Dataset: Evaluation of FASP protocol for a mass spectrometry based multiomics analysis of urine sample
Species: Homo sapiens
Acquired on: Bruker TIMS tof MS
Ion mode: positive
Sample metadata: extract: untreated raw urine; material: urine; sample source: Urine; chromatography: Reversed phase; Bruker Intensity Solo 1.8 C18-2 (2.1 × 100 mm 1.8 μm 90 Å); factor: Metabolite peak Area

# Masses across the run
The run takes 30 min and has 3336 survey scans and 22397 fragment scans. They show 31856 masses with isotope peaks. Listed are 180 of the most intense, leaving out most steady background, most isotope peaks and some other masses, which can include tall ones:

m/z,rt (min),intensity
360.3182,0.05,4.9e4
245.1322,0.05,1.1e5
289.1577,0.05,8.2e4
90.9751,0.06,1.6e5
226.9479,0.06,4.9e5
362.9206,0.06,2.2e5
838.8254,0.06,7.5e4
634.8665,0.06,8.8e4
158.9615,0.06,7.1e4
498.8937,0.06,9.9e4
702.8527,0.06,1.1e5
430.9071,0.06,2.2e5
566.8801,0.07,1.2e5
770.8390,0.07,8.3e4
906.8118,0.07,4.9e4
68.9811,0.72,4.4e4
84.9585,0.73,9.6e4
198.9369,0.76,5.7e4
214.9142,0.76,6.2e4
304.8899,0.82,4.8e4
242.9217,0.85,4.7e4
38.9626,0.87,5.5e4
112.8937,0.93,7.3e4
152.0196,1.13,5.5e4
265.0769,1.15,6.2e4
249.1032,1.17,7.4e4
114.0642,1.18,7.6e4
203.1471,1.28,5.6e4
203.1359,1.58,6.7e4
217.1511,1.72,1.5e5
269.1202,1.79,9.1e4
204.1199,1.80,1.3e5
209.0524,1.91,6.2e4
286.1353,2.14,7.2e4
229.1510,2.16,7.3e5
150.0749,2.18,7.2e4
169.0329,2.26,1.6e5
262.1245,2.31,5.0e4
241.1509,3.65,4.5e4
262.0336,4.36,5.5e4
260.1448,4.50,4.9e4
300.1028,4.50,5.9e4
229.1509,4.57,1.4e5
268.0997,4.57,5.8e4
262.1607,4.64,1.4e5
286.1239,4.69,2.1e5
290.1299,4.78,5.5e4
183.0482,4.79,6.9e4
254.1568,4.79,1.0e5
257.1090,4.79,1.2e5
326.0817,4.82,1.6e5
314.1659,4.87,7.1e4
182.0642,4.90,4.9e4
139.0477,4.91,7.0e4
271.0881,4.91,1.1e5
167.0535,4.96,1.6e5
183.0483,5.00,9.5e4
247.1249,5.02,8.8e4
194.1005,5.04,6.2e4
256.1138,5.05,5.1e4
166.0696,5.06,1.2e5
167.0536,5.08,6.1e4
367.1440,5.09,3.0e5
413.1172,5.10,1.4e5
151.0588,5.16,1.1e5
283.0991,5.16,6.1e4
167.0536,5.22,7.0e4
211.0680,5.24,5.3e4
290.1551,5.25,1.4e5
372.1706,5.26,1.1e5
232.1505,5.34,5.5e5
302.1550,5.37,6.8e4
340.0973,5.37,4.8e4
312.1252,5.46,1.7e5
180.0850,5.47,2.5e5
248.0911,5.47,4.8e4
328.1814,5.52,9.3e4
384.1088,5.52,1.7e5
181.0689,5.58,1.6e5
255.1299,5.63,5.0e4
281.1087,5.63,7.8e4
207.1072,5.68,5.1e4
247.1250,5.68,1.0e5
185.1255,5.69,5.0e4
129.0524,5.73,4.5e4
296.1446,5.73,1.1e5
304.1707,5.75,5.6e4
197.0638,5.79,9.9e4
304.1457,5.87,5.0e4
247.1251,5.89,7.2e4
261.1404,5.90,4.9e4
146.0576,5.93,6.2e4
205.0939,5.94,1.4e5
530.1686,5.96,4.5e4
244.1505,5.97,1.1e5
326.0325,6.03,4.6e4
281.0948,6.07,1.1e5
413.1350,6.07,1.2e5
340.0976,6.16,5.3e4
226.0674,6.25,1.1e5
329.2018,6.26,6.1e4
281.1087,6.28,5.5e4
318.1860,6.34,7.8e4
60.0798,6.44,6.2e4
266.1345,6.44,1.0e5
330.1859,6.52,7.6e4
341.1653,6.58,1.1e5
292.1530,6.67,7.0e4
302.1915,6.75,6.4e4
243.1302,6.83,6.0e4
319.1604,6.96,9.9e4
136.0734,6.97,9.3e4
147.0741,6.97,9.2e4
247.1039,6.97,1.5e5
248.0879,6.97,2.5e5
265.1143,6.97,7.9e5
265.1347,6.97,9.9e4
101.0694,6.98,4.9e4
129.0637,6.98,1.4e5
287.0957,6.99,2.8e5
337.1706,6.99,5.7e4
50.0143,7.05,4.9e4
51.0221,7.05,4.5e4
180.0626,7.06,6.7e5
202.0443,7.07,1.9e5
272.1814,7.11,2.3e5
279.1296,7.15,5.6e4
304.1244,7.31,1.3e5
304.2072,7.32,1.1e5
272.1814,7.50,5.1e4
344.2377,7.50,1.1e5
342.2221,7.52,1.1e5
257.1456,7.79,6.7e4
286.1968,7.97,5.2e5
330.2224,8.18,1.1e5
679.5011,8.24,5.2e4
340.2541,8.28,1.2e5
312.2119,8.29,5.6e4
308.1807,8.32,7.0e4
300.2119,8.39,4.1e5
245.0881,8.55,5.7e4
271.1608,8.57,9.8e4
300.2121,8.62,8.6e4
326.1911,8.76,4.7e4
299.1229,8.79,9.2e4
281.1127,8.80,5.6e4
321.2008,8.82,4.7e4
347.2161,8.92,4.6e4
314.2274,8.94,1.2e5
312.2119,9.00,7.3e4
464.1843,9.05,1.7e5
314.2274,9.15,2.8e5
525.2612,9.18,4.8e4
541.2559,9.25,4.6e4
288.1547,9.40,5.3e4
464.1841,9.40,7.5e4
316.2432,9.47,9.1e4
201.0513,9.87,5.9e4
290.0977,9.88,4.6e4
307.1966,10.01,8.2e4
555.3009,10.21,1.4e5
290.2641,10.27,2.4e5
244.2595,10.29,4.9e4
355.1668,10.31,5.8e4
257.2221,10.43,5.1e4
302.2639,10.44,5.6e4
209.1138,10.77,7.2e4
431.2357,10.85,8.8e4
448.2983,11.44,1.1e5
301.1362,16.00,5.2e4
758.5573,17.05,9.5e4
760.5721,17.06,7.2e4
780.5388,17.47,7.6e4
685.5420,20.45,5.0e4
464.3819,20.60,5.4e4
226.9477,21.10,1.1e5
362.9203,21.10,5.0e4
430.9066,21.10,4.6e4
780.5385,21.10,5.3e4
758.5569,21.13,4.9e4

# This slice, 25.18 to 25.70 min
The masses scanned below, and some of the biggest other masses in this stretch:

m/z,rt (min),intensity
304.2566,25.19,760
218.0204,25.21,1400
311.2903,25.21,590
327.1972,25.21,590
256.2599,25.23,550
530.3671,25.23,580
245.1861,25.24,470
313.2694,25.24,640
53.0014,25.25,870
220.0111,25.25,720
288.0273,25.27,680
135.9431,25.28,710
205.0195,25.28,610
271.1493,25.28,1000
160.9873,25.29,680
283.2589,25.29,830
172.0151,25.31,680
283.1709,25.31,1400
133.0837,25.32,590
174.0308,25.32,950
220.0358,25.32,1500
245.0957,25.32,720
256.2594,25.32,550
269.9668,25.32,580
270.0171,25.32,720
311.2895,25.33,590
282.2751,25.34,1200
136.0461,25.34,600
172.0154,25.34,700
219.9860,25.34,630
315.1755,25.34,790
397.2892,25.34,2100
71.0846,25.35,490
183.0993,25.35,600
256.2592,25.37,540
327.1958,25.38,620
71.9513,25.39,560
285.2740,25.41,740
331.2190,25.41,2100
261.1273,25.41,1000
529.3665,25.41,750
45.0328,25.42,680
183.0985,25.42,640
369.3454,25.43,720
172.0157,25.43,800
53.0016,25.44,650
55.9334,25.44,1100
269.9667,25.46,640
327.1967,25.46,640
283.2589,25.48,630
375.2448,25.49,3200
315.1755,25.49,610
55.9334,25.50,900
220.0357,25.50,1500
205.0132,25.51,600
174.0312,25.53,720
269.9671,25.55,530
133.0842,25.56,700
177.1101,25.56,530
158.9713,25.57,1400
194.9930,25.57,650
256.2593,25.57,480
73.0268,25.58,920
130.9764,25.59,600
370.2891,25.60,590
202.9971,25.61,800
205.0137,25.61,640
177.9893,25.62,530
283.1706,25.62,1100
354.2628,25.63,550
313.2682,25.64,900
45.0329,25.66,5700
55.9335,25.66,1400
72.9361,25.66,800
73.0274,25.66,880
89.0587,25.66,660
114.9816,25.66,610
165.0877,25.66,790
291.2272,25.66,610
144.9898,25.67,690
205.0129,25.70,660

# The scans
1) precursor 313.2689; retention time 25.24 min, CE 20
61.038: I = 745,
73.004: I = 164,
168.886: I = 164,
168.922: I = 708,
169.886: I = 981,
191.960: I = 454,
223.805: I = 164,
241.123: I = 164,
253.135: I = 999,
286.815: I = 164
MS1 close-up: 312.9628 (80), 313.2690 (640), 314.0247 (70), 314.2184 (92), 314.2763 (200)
Tentative composition C19H37O3+. A better scan would help confirm this. Much of the strong signal is not assigned to this ion.

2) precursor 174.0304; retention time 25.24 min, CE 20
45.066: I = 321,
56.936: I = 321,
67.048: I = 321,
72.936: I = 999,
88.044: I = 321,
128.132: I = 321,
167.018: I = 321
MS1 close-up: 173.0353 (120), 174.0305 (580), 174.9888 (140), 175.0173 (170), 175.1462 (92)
Reads as inorganic or metal-containing ion. A better scan would help confirm this.

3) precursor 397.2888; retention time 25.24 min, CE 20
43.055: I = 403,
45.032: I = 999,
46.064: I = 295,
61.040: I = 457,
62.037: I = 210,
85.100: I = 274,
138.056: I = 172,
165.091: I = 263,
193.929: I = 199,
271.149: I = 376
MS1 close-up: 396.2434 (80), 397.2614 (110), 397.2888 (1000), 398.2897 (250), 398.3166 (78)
Tentative composition C23H41O5+. Another ion of the same compound would help confirm this.
Annotated peaks:
271.149: C14H23O5+
165.091: C10H13O2+
85.100: C6H13+
45.032: C2H5O+
43.055: C3H7+

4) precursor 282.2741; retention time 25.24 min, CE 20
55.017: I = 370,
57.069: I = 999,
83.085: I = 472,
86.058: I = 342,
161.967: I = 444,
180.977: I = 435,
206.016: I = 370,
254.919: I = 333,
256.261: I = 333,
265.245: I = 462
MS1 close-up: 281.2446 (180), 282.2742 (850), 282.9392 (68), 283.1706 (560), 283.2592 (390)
Tentative composition C18H36NO+. A better scan would help confirm this.
Annotated peaks:
256.261: C16H34NO+ loss of C2H2
86.058: C4H8NO+
83.085: C6H11+
57.069: C4H9+
55.017: C3H3O+

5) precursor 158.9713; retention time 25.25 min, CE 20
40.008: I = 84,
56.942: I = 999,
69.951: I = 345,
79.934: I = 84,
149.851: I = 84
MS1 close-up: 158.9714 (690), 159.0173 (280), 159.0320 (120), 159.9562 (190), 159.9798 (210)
Reads as inorganic or metal-containing ion.

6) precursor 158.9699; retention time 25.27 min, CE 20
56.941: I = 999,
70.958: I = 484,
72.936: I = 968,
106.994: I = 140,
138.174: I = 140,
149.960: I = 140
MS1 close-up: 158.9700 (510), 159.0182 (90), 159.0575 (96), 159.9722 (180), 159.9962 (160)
Reads as inorganic or metal-containing ion. A better scan would help confirm this.

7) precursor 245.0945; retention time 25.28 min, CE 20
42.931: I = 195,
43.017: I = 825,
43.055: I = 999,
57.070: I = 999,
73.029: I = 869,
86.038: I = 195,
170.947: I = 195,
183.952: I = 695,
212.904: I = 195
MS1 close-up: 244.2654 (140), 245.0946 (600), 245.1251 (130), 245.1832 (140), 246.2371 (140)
Small ions: 73.029 C3H5O2+, 57.070 C4H9+, 43.055 C3H7+, 43.017 C2H3O+. Formula candidates: C10H17N2O3S+, score 0.47.

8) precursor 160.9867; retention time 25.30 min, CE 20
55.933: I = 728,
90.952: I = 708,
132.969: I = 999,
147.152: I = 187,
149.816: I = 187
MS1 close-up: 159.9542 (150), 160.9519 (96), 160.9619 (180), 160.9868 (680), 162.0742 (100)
Reads as inorganic or metal-containing ion.

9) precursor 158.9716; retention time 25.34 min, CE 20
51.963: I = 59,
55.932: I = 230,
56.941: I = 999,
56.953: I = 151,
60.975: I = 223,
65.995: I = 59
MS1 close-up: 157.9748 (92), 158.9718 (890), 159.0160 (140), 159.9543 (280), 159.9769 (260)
Reads as inorganic or metal-containing ion.

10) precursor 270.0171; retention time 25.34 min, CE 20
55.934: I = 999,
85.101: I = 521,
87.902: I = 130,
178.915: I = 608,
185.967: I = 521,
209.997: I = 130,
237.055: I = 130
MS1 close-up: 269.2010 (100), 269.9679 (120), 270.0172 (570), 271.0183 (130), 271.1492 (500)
Reads as inorganic or metal-containing ion.

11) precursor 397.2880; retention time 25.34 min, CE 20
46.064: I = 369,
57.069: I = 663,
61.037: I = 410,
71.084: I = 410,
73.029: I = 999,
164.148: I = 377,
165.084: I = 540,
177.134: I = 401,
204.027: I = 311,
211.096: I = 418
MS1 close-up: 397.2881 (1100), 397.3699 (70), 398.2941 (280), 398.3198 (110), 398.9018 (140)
Small ions: 73.029 C3H5O2+, 71.084 C5H11+, 57.069 C4H9+, 46.064 C2H8N+.

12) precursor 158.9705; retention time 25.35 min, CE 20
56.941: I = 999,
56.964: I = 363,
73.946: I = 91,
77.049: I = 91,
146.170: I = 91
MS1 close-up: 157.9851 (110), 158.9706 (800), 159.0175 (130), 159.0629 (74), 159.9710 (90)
Reads as inorganic or metal-containing ion.

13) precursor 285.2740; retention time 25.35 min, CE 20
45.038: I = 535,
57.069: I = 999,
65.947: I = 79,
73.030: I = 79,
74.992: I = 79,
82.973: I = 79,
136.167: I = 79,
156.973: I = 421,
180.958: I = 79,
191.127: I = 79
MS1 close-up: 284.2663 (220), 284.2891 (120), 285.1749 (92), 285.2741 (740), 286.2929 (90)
Small ions: 73.030 C3H5O2+, 57.069 C4H9+.

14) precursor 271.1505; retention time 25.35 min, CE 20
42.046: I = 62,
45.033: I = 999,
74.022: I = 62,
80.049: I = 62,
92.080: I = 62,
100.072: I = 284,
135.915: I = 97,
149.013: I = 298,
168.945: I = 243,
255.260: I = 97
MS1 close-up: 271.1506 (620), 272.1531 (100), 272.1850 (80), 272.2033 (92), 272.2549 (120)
Small ions: 45.033 C2H5O+.

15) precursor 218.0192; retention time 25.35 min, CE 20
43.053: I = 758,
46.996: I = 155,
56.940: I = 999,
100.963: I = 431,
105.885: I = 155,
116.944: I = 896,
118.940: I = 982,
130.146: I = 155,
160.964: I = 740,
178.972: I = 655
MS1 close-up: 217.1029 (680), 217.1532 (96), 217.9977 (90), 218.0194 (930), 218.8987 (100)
Reads as inorganic or metal-containing ion.

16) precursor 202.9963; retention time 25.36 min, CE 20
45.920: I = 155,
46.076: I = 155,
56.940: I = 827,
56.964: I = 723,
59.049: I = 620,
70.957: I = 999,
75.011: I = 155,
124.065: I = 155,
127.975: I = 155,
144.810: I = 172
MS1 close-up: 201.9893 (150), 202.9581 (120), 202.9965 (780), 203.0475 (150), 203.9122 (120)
Reads as inorganic or metal-containing ion.

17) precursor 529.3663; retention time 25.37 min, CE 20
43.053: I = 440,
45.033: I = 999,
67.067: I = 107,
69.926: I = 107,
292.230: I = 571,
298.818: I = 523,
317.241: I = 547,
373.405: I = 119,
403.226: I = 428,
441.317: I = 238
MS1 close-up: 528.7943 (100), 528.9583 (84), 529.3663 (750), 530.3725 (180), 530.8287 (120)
Small ions: 45.033 C2H5O+, 43.053 C3H7+.

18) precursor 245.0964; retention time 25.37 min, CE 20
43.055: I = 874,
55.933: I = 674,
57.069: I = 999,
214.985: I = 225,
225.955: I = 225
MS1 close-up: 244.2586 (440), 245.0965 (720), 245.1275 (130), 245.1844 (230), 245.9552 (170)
Small ions: 57.069 C4H9+, 43.055 C3H7+.

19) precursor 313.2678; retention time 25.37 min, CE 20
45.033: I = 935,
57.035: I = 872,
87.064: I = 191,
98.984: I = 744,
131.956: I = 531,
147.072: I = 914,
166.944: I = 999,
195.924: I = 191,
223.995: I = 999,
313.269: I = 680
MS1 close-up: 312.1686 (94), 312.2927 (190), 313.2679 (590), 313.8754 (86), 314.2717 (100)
Tentative composition C19H37O3+. A better scan would help confirm this. Much of the strong signal is not assigned to this ion.

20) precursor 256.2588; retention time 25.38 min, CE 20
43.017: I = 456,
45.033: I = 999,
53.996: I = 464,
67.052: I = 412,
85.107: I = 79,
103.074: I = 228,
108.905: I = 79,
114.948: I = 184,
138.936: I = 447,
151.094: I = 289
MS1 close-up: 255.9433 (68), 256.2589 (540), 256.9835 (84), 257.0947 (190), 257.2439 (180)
Small ions: 45.033 C2H5O+, 43.017 C2H3O+. Formula candidates: C16H34NO+, score 0.11.

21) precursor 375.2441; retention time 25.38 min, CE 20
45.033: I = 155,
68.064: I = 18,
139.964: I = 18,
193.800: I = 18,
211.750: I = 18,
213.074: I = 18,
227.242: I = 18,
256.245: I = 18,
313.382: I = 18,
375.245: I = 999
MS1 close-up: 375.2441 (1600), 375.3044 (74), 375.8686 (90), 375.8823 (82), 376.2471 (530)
Tentative composition C21H36NaO4+. Another ion of the same compound would help confirm this.

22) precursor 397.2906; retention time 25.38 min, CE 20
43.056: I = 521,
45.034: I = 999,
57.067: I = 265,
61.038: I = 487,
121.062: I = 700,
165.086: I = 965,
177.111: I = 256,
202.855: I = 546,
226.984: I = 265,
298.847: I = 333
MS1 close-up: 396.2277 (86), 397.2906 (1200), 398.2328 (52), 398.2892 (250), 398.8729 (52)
Tentative composition C23H41O5+. Another ion of the same compound would help confirm this. Much of the strong signal is not assigned to this ion.

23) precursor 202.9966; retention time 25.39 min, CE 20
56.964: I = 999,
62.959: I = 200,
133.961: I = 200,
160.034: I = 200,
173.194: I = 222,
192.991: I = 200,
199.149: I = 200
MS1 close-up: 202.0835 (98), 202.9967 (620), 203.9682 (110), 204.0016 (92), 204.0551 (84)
Reads as inorganic or metal-containing ion. A better scan would help confirm this.

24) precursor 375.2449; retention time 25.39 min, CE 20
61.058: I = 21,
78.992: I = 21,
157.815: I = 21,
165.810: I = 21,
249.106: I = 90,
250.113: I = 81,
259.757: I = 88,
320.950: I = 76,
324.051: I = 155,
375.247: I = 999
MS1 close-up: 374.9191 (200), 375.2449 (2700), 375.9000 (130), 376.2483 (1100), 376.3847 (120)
Tentative composition C21H36NaO4+. Another ion of the same compound would help confirm this.

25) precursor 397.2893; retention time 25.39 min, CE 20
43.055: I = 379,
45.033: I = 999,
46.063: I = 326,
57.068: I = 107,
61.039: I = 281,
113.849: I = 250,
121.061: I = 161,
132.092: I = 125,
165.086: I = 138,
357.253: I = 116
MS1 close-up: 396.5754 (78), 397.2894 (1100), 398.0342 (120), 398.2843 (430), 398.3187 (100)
Small ions: 57.068 C4H9+, 46.063 C2H8N+, 45.033 C2H5O+, 43.055 C3H7+.

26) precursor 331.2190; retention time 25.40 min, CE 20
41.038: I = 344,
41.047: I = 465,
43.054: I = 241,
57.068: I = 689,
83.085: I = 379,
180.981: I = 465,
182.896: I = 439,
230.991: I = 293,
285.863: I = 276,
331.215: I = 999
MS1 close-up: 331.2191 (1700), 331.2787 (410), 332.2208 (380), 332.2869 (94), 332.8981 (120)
Small ions: 83.085 C6H11+, 57.068 C4H9+, 43.054 C3H7+, 41.038 C3H5+.

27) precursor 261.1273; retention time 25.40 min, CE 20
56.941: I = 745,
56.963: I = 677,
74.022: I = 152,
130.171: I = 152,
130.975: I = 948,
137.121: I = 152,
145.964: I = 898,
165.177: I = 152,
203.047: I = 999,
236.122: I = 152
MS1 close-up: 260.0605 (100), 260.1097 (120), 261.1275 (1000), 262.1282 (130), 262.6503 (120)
The ion is C10H22NaO6+. Another ion of the same compound would help confirm this. Much of the strong signal is not assigned to this ion.

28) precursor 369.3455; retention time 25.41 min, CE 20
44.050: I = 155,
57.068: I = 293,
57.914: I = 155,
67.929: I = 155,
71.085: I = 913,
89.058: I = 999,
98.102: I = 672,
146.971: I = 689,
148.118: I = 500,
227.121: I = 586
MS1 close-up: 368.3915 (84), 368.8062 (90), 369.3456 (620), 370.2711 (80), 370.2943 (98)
Small ions: 89.058 C4H9O2+, 71.085 C5H11+, 57.068 C4H9+, 44.050 C2H6N+. Possible markers: 89.058 (polyethylene glycol unit).

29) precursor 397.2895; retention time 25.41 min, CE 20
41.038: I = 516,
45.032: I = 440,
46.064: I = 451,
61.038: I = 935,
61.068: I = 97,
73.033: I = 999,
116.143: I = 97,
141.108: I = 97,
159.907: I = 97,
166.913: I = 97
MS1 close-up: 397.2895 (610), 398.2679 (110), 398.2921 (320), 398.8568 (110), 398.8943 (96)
Small ions: 116.143 C7H18N+, 46.064 C2H8N+, 45.032 C2H5O+, 41.038 C3H5+.

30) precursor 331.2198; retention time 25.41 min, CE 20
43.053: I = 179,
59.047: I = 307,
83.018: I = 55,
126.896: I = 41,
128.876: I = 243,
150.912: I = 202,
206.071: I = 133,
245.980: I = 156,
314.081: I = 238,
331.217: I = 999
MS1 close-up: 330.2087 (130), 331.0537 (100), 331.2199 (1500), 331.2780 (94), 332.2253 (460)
Small ions: 59.047 C3H7O+, 43.053 C3H7+.

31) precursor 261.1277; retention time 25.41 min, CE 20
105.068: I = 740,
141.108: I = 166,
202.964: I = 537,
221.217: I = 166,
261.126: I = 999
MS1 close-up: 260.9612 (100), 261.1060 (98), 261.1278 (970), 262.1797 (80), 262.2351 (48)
The ion is C10H22NaO6+. Another ion of the same compound would help confirm this.

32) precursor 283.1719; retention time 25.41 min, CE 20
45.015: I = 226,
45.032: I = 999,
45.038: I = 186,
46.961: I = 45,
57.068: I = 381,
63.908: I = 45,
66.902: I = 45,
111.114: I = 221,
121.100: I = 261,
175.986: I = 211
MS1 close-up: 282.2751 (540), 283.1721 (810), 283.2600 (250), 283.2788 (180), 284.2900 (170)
Ion C12H27O7+, likely [M+H]+ of C12H26O7; structure open. A better scan would help confirm this.
Ranked candidates for C12H26O7 [M+H]+:
Hexaethylene glycol, OCCOCCOCCOCCOCCOCCO: 0.18
OCCOCC(CCO)(COCCO)COCCO: 0.08
other: 0.74
Annotated peaks:
121.100: C9H13+
57.068: C4H9+
45.032: C2H5O+

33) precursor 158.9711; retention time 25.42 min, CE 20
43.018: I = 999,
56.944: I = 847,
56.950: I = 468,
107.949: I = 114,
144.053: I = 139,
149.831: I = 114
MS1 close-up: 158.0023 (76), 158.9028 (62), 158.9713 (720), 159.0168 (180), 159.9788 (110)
Reads as inorganic or metal-containing ion.

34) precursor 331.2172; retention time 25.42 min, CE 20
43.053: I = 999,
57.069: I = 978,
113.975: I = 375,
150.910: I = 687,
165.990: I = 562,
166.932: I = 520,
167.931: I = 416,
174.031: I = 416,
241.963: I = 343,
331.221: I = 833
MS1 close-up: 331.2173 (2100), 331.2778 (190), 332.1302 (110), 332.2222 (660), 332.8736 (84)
Small ions: 57.069 C4H9+, 43.053 C3H7+.

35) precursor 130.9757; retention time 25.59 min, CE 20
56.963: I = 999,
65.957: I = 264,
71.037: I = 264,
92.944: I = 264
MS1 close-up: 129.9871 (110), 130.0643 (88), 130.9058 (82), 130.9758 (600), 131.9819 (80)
Reads as inorganic or metal-containing ion.

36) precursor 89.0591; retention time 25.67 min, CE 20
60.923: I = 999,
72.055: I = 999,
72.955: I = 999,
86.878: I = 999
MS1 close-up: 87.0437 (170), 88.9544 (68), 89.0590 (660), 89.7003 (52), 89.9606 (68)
Tentative composition C4H9O2+. Much of the strong signal is not assigned to this ion.

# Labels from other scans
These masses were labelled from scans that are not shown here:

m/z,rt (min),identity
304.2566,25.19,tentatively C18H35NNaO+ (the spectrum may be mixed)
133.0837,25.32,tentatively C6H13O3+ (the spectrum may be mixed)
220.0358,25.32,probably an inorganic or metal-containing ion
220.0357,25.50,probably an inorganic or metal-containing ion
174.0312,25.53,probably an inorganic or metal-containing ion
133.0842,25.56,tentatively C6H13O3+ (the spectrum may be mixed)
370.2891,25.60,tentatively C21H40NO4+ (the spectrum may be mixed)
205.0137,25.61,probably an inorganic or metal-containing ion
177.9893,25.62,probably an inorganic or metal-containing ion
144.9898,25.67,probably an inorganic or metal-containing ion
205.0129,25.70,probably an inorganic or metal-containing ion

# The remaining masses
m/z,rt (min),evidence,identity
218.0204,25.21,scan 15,probably an inorganic or metal-containing ion
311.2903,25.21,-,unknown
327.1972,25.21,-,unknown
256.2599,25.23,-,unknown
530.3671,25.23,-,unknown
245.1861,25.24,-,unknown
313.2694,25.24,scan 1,tentatively C19H37O3+ (the spectrum may be mixed)
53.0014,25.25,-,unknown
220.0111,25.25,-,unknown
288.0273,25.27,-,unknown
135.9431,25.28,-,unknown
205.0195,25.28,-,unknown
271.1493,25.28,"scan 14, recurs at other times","unknown (perhaps background, or a peak's tail)"
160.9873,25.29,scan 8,probably an inorganic or metal-containing ion
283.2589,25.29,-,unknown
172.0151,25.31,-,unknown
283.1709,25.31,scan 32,probably C12H26O7 [M+H]+
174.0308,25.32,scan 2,probably an inorganic or metal-containing ion
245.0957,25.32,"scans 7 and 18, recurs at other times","unknown (perhaps background, or a peak's tail)"
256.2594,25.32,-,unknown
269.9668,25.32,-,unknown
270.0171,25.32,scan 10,probably an inorganic or metal-containing ion
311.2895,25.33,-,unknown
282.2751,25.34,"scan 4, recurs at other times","tentatively C18H36NO+ (perhaps background, or a peak's tail)"
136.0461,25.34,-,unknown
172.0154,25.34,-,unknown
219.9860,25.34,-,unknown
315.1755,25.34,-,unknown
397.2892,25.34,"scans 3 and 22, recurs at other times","tentatively C23H41O5+ (perhaps background, or a peak's tail)"
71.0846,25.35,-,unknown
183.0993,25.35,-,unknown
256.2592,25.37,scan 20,unknown
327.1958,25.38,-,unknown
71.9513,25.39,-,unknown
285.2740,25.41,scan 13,unknown
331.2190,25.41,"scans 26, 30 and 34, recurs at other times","unknown (perhaps background, or a peak's tail)"
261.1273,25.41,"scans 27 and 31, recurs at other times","probably C10H22NaO6+ (the spectrum may be mixed) (perhaps background, or a peak's tail)"
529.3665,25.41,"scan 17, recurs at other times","unknown (perhaps background, or a peak's tail)"
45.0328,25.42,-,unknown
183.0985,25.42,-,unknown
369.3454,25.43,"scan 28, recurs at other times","unknown (perhaps background, or a peak's tail)"
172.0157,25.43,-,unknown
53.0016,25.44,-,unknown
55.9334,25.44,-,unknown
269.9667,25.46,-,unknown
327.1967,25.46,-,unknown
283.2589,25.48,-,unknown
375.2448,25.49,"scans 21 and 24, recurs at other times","tentatively C21H36NaO4+ (perhaps background, or a peak's tail)"
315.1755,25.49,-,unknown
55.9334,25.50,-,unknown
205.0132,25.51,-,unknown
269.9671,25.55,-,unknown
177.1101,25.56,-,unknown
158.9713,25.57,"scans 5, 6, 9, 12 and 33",probably an inorganic or metal-containing ion
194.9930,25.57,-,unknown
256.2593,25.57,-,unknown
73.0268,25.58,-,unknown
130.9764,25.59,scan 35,probably an inorganic or metal-containing ion
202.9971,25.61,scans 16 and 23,probably an inorganic or metal-containing ion
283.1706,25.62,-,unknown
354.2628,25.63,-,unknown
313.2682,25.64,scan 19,tentatively C19H37O3+ (the spectrum may be mixed)
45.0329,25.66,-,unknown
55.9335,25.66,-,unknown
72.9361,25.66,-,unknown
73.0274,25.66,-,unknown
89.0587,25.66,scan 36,tentatively C4H9O2+ (the spectrum may be mixed)
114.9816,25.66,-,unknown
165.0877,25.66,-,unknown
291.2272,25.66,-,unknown